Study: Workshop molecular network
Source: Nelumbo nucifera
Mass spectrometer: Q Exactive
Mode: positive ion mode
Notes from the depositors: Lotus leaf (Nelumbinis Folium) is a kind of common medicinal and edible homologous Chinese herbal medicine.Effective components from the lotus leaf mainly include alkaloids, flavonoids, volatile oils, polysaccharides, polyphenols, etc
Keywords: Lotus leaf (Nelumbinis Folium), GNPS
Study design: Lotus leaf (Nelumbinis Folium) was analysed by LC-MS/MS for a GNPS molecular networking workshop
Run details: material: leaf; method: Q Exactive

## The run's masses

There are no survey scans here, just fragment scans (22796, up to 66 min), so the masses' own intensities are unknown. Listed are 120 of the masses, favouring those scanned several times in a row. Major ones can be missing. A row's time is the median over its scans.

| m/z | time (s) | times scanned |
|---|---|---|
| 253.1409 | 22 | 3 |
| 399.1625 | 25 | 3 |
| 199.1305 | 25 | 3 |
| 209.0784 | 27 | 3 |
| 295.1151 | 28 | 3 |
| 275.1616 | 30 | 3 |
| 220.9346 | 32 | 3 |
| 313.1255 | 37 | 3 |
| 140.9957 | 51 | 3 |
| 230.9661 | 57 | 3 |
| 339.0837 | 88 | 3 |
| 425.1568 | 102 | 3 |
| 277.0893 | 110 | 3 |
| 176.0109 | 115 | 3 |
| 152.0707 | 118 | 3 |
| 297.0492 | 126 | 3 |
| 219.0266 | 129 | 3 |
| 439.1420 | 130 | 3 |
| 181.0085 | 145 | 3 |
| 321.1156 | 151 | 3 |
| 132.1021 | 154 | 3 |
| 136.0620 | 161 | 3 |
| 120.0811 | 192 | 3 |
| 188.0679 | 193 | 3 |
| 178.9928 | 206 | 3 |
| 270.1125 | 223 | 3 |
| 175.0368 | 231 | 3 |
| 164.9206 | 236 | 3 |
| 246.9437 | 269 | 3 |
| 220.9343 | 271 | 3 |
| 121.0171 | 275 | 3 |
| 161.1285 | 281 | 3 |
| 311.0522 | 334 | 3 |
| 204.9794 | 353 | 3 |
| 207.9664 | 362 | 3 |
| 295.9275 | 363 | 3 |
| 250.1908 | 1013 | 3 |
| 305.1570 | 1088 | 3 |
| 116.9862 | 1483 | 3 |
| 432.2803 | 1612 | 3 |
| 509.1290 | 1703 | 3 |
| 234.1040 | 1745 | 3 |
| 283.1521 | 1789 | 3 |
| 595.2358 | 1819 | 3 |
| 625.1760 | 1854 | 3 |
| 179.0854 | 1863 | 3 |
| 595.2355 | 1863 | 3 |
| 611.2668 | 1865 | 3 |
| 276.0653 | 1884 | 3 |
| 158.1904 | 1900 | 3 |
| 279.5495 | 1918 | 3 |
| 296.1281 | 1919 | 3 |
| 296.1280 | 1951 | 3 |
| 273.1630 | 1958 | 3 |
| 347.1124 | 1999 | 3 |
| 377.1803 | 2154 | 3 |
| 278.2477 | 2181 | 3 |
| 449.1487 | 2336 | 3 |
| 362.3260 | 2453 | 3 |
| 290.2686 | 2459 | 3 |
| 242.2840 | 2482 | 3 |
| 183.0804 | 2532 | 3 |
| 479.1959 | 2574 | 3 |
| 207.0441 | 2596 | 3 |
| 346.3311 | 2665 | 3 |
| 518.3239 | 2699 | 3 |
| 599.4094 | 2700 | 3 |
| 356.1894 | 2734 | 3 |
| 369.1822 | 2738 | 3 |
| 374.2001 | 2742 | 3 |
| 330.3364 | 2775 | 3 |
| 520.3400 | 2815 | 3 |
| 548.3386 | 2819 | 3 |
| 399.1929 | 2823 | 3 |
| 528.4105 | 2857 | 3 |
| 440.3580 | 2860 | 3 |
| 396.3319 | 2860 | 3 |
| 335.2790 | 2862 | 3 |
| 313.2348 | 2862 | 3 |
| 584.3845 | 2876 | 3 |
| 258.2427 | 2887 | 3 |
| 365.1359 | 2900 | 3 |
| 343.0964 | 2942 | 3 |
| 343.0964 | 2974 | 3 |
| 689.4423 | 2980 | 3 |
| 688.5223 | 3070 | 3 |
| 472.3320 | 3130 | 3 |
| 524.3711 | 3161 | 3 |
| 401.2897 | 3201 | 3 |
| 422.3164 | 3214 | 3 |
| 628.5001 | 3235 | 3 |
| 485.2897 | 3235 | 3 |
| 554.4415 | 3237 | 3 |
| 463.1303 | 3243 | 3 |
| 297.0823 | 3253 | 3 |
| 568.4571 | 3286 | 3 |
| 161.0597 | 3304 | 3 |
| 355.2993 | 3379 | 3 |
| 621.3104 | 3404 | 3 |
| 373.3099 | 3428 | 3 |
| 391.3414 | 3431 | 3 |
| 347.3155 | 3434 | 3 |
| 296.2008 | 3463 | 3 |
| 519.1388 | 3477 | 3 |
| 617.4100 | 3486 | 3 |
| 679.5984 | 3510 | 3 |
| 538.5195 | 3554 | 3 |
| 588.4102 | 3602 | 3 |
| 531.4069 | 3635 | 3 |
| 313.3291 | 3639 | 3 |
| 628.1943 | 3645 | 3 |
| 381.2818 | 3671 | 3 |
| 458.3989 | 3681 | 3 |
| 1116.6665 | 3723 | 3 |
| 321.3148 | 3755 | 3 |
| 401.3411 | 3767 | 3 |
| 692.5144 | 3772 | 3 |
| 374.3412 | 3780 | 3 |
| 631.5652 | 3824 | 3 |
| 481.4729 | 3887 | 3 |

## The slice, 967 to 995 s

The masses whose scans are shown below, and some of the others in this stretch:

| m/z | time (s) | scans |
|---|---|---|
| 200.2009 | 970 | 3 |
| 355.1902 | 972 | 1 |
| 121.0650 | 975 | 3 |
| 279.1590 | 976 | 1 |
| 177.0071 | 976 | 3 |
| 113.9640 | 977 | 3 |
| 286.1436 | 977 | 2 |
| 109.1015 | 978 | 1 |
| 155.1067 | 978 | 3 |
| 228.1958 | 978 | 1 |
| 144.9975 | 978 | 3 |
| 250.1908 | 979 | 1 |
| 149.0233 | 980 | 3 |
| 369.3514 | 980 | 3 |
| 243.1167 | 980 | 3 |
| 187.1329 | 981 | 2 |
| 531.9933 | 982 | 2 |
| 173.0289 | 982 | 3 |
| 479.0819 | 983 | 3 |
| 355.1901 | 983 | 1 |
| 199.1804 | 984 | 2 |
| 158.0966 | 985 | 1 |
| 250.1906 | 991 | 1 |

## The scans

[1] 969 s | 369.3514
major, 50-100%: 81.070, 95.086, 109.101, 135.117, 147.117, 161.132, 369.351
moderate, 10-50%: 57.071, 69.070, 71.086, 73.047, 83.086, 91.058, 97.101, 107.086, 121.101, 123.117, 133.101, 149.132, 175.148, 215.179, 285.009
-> Composition C27H45+; not identified further.
Peaks: 57.071: C4H9+; 69.070: C5H9+; 71.086: C5H11+; 81.070: C6H9+; 83.086: C6H11+; 95.086: C7H11+; 97.101: C7H13+; 107.086: C8H11+; 109.101: C8H13+; 121.101: C9H13+; 123.117: C9H15+; 133.101: C10H13+; 135.117: C10H15+; 147.117: C11H15+; 149.132: C11H17+; 161.132: C12H17+; 175.148: C13H19+; 215.179: C16H23+; 369.351: precursor

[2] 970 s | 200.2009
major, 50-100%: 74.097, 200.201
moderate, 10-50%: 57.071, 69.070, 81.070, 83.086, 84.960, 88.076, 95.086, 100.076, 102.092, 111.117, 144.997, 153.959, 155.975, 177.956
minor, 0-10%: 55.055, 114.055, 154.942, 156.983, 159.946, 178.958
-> Composition C12H26NO+; not identified further.
Peaks: 55.055: C4H7+; 57.071: C4H9+; 69.070: C5H9+; 81.070: C6H9+; 83.086: C6H11+; 95.086: C7H11+; 111.117: C8H15+; 200.201: precursor

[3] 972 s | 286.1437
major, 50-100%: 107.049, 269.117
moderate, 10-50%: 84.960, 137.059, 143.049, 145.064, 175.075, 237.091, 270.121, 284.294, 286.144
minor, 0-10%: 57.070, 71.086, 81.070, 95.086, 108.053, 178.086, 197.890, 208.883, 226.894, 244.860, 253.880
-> Level 3: C17H19NO3 | [M+H]+ | Coclaurine or isomer | COc1cc2c(cc1O)C(Cc1ccc(O)cc1)NCC2.
Peaks: 107.049: C7H7O+; 137.059: C8H9O2+; 143.049: C10H7O+; 145.064: C10H9O+; 175.075: C11H11O2+; 178.086: C10H12NO2+; 237.091: C16H13O2+; 269.117: C17H17O3+; 286.144: precursor

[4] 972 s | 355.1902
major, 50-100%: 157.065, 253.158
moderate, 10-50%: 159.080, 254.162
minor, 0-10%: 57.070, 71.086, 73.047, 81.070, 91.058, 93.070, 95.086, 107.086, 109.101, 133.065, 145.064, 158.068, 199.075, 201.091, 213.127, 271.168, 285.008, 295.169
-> Ion C22H27O4+, likely [M+H]+ of C22H26O4; structure open.
Structure candidates for C22H26O4 [M+H]+, most likely first: CC(=O)Oc1ccc2c(c1)CCC1C2=CCC2(C)C(OC(C)=O)CCC12 37%; something else 63%
Peaks: 81.070: C6H9+; 107.086: C8H11+; 133.065: C9H9O+; 157.065: C11H9O+; 159.080: C11H11O+; 253.158: C18H21O+

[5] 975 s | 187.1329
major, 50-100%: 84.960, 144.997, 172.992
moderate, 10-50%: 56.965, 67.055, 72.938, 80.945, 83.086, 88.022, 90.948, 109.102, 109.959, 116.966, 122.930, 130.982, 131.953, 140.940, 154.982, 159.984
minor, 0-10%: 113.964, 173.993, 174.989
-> Tentative composition C10H19O3+. This spectrum alone may not be enough to confirm it. Some main peaks are unassigned, so the spectrum may be mixed.

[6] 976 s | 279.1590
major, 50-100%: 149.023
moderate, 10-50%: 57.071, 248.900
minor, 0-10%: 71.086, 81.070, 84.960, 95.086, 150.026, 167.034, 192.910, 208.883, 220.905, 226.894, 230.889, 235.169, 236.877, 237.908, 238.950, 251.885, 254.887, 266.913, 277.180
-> Composition C16H23O4+; not identified further.
Structure candidates for C16H22O4 [M+H]+, most likely first: Octyl hydrogen phthalate, CCCCCCCCOC(=O)c1ccccc1C(=O)O 10%; Diisobutyl phthalate, CC(C)COC(=O)c1ccccc1C(=O)OCC(C)C 9%; Dibutyl phthalate, CCCCOC(=O)c1ccccc1C(=O)OCCCC 6%; something else 75%
Peaks: 57.071: C4H9+; 149.023: C8H5O3+

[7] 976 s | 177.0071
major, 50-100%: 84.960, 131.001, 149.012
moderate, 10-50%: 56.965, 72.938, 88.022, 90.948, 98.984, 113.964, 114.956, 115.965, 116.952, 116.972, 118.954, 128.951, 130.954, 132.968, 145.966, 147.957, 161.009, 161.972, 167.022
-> Reads as inorganic or metal-containing ion.

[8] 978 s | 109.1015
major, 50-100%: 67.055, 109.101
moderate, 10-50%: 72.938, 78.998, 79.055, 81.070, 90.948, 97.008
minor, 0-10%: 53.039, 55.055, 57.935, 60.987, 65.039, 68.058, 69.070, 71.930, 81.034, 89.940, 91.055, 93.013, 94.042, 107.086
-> Composition C8H13+; not identified further.
Peaks: 53.039: C4H5+; 55.055: C4H7+; 67.055: C5H7+; 69.070: C5H9+; 79.055: C6H7+; 81.070: C6H9+; 109.101: precursor

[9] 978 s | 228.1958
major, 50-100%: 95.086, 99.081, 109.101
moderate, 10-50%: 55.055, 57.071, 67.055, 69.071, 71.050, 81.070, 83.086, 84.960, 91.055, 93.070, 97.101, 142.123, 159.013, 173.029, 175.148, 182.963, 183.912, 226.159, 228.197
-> Composition C13H26NO2+; not identified further.
Peaks: 55.055: C4H7+; 57.071: C4H9+; 67.055: C5H7+; 69.071: C5H9+; 71.050: C4H7O+; 81.070: C6H9+; 83.086: C6H11+; 91.055: C7H7+; 93.070: C7H9+; 95.086: C7H11+; 97.101: C7H13+; 99.081: C6H11O+; 109.101: C8H13+; 175.148: C13H19+; 228.197: precursor

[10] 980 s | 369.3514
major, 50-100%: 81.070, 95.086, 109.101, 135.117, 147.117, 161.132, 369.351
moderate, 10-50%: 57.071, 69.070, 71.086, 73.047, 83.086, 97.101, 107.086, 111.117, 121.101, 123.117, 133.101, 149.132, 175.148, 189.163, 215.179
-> Composition C27H45+; not identified further.
Peaks: 57.071: C4H9+; 69.070: C5H9+; 71.086: C5H11+; 81.070: C6H9+; 83.086: C6H11+; 95.086: C7H11+; 97.101: C7H13+; 107.086: C8H11+; 109.101: C8H13+; 111.117: C8H15+; 121.101: C9H13+; 123.117: C9H15+; 133.101: C10H13+; 135.117: C10H15+; 147.117: C11H15+; 149.132: C11H17+; 161.132: C12H17+; 175.148: C13H19+; 189.163: C14H21+; 215.179: C16H23+; 369.351: precursor

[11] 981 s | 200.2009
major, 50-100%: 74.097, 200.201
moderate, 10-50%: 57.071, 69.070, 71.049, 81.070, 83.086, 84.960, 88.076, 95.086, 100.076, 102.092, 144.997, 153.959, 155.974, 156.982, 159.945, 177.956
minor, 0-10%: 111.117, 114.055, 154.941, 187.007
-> Composition C12H26NO+; not identified further.
Peaks: 57.071: C4H9+; 69.070: C5H9+; 71.049: C4H7O+; 81.070: C6H9+; 83.086: C6H11+; 95.086: C7H11+; 111.117: C8H15+; 200.201: precursor

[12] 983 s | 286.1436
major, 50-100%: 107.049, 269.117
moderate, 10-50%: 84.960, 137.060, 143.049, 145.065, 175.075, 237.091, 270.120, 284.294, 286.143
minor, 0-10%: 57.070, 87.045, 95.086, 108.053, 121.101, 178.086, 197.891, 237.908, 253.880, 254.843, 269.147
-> C17H19NO3, [M+H]+: Coclaurine or an isomer (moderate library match). COc1cc2c(cc1O)C(Cc1ccc(O)cc1)NCC2.
Peaks: 107.049: C7H7O+; 137.060: C8H9O2+; 143.049: C10H7O+; 145.065: C10H9O+; 175.075: C11H11O2+; 178.086: C10H12NO2+; 237.091: C16H13O2+; 269.117: C17H17O3+; 286.143: precursor

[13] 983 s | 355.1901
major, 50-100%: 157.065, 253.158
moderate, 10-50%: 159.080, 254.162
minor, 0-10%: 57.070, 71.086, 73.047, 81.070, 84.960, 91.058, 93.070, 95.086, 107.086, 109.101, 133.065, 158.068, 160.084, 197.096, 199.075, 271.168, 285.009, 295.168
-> Ion C22H27O4+, likely [M+H]+ of C22H26O4; structure open. Class: Steroids and steroid derivatives.
Structure candidates for C22H26O4 [M+H]+, most likely first: CC(=O)Oc1ccc2c(c1)CCC1C2=CCC2(C)C(OC(C)=O)CCC12 37%; something else 63%
Peaks: 81.070: C6H9+; 93.070: C7H9+; 107.086: C8H11+; 133.065: C9H9O+; 157.065: C11H9O+; 159.080: C11H11O+; 199.075: C13H11O2+; 253.158: C18H21O+

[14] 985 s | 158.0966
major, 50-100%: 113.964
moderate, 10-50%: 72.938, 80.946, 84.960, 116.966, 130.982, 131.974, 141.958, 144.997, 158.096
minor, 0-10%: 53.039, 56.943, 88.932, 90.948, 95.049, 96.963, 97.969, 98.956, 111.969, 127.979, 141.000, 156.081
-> Reads as inorganic or metal-containing ion.

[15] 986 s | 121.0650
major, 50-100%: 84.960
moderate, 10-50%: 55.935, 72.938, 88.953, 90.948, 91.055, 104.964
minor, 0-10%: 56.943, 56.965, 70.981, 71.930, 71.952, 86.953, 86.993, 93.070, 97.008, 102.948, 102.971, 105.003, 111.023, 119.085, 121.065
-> Tentative composition C8H9O+. This spectrum alone may not be enough to confirm it. Some main peaks are unassigned, so the spectrum may be mixed.

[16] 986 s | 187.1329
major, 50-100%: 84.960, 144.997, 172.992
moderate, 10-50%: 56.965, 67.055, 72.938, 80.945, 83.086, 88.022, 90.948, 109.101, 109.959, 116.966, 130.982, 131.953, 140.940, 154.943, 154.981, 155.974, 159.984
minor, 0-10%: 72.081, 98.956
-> Tentative composition C10H19O3+. This spectrum alone may not be enough to confirm it. Some main peaks are unassigned, so the spectrum may be mixed.

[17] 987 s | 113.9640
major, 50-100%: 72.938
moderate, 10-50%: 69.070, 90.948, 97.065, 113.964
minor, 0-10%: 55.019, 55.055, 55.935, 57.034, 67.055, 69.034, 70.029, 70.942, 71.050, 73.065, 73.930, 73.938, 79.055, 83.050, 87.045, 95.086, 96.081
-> Likely iron adduct ion: FeC2H4NO+.

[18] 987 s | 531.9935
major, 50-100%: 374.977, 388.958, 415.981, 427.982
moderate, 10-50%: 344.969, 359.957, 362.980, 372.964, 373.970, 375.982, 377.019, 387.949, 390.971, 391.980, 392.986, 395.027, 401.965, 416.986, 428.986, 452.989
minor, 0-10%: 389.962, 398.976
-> Reads as inorganic or metal-containing ion.

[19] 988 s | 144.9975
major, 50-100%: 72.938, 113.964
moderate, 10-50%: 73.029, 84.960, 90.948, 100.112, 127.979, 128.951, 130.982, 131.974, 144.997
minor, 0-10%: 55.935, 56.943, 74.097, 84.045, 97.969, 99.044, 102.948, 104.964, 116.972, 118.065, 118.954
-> Reads as inorganic or metal-containing ion.

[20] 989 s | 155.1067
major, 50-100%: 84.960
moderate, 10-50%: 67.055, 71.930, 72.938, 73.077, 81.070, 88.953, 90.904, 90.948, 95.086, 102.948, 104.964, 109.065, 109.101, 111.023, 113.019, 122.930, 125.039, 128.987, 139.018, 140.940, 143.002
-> Ion C9H15O2+, likely [M+H]+ of C9H14O2; structure open. Some main peaks are unassigned, so the spectrum may be mixed.

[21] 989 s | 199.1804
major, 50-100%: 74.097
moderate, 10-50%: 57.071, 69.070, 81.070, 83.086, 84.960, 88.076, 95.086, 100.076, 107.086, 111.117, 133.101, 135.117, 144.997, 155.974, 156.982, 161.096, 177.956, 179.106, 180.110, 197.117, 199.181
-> Tentative composition C11H23N2O+.
Structure candidates for C11H22N2O [M+H]+, most likely first: 3-cyclohexyl-1,1-diethylurea, CCN(CC)C(=O)NC1CCCCC1 14%; something else 86%
Peaks: 57.071: C4H9+; 69.070: C5H9+; 74.097: C4H12N+; 81.070: C6H9+; 83.086: C6H11+; 88.076: C4H10NO+; 95.086: C7H11+; 100.076: C5H10NO+; 107.086: C8H11+; 111.117: C8H15+; 135.117: C10H15+; 199.181: precursor

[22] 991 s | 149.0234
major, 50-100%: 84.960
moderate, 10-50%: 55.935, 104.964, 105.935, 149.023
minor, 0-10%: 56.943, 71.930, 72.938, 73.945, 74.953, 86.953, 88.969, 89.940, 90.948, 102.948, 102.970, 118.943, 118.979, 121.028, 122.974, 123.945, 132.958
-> Reads as inorganic or metal-containing ion.

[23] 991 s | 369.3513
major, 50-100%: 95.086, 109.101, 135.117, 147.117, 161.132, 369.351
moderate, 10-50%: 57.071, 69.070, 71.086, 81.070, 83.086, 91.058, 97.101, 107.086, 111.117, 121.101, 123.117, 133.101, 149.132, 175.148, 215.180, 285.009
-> Composition C27H45+; not identified further.
Peaks: 57.071: C4H9+; 69.070: C5H9+; 71.086: C5H11+; 81.070: C6H9+; 83.086: C6H11+; 95.086: C7H11+; 97.101: C7H13+; 107.086: C8H11+; 109.101: C8H13+; 111.117: C8H15+; 121.101: C9H13+; 123.117: C9H15+; 133.101: C10H13+; 135.117: C10H15+; 147.117: C11H15+; 149.132: C11H17+; 161.132: C12H17+; 175.148: C13H19+; 215.180: C16H23+; 369.351: precursor

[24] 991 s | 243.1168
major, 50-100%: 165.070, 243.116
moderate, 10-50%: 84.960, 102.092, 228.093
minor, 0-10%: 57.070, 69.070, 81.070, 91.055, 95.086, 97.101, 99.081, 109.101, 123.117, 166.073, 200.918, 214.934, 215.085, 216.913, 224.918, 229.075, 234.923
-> Tentatively Triphenylmethanol, OC(c1ccccc1)(c1ccccc1)c1ccccc1 (C19H16O, [M+H-H2O]+).
Structure candidates, most likely first: Triphenylmethanol, OC(c1ccccc1)(c1ccccc1)c1ccccc1 as [M+H-H2O]+ 56%; 9-phenyl-9H-fluorene, c1ccc(C2c3ccccc3-c3ccccc32)cc1 as [M+H]+ 3%; something else 41%
Peaks: 91.055: C7H7+; 165.070: C13H9+; 215.085: C17H11+; 228.093: C18H12+•; 243.116: precursor

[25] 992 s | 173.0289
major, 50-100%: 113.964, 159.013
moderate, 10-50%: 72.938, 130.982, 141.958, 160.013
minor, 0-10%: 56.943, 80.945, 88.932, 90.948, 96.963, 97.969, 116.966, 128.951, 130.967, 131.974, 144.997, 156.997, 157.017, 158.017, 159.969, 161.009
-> Reads as inorganic or metal-containing ion.

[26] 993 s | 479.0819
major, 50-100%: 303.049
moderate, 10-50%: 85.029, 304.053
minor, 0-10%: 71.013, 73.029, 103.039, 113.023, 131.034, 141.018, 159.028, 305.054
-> Quercetin-3-O-glucuronide, O=C(O)C1OC(Oc2c(-c3ccc(O)c(O)c3)oc3cc(O)cc(O)c3c2=O)C(O)C(O)C1O or a close isomer (C21H18O13, [M+H]+).
Structure candidates for C21H18O13 [M+H]+, most likely first: Quercetin-3-O-glucuronide, O=C(O)C1OC(Oc2c(-c3ccc(O)c(O)c3)oc3cc(O)cc(O)c3c2=O)C(O)C(O)C1O 43%; something else 57%
Peaks: 85.029: C4H5O2+; 113.023: C5H5O3+; 303.049: C15H11O7+

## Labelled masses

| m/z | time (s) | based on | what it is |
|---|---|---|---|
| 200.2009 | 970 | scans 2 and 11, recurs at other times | C12H26NO+ (perhaps background, or a peak's tail) |
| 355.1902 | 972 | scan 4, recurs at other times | probably C22H26O4 [M+H]+ (perhaps background, or a peak's tail) |
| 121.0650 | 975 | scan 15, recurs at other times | tentatively C8H9O+ (the spectrum may be mixed) (perhaps background, or a peak's tail) |
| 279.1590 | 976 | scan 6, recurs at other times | C16H23O4+ (perhaps background, or a peak's tail) |
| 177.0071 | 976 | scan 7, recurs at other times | probably an inorganic or metal-containing ion (perhaps background, or a peak's tail) |
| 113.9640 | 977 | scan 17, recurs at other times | probably an iron adduct ion (perhaps background, or a peak's tail) |
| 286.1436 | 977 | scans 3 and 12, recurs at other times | tentatively Coclaurine or an isomer, C17H19NO3 [M+H]+ (perhaps background, or a peak's tail) |
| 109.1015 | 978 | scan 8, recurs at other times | C8H13+ (perhaps background, or a peak's tail) |
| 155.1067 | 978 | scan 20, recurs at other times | probably C9H14O2 [M+H]+ (the spectrum may be mixed) (perhaps background, or a peak's tail) |
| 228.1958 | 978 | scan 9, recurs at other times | C13H26NO2+ (perhaps background, or a peak's tail) |
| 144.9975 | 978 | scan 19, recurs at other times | probably an inorganic or metal-containing ion (perhaps background, or a peak's tail) |
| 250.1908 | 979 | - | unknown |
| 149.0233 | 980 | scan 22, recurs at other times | probably an inorganic or metal-containing ion (perhaps background, or a peak's tail) |
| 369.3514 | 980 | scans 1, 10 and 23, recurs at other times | C27H45+ (perhaps background, or a peak's tail) |
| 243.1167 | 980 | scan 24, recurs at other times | tentatively Triphenylmethanol, C19H16O [M+H-H2O]+ (perhaps background, or a peak's tail) |
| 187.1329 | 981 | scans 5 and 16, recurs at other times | tentatively C10H19O3+ (the spectrum may be mixed) (perhaps background, or a peak's tail) |
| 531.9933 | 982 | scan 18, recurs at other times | probably an inorganic or metal-containing ion (perhaps background, or a peak's tail) |
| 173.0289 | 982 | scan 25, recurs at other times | probably an inorganic or metal-containing ion (perhaps background, or a peak's tail) |
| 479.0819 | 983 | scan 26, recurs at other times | Quercetin-3-O-glucuronide or an isomer, C21H18O13 [M+H]+ (perhaps background, or a peak's tail) |
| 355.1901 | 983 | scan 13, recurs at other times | probably C22H26O4 [M+H]+ (perhaps background, or a peak's tail) |
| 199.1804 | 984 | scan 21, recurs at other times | tentatively C11H23N2O+ (perhaps background, or a peak's tail) |
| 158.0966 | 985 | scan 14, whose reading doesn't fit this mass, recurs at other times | unknown (perhaps background, or a peak's tail) |
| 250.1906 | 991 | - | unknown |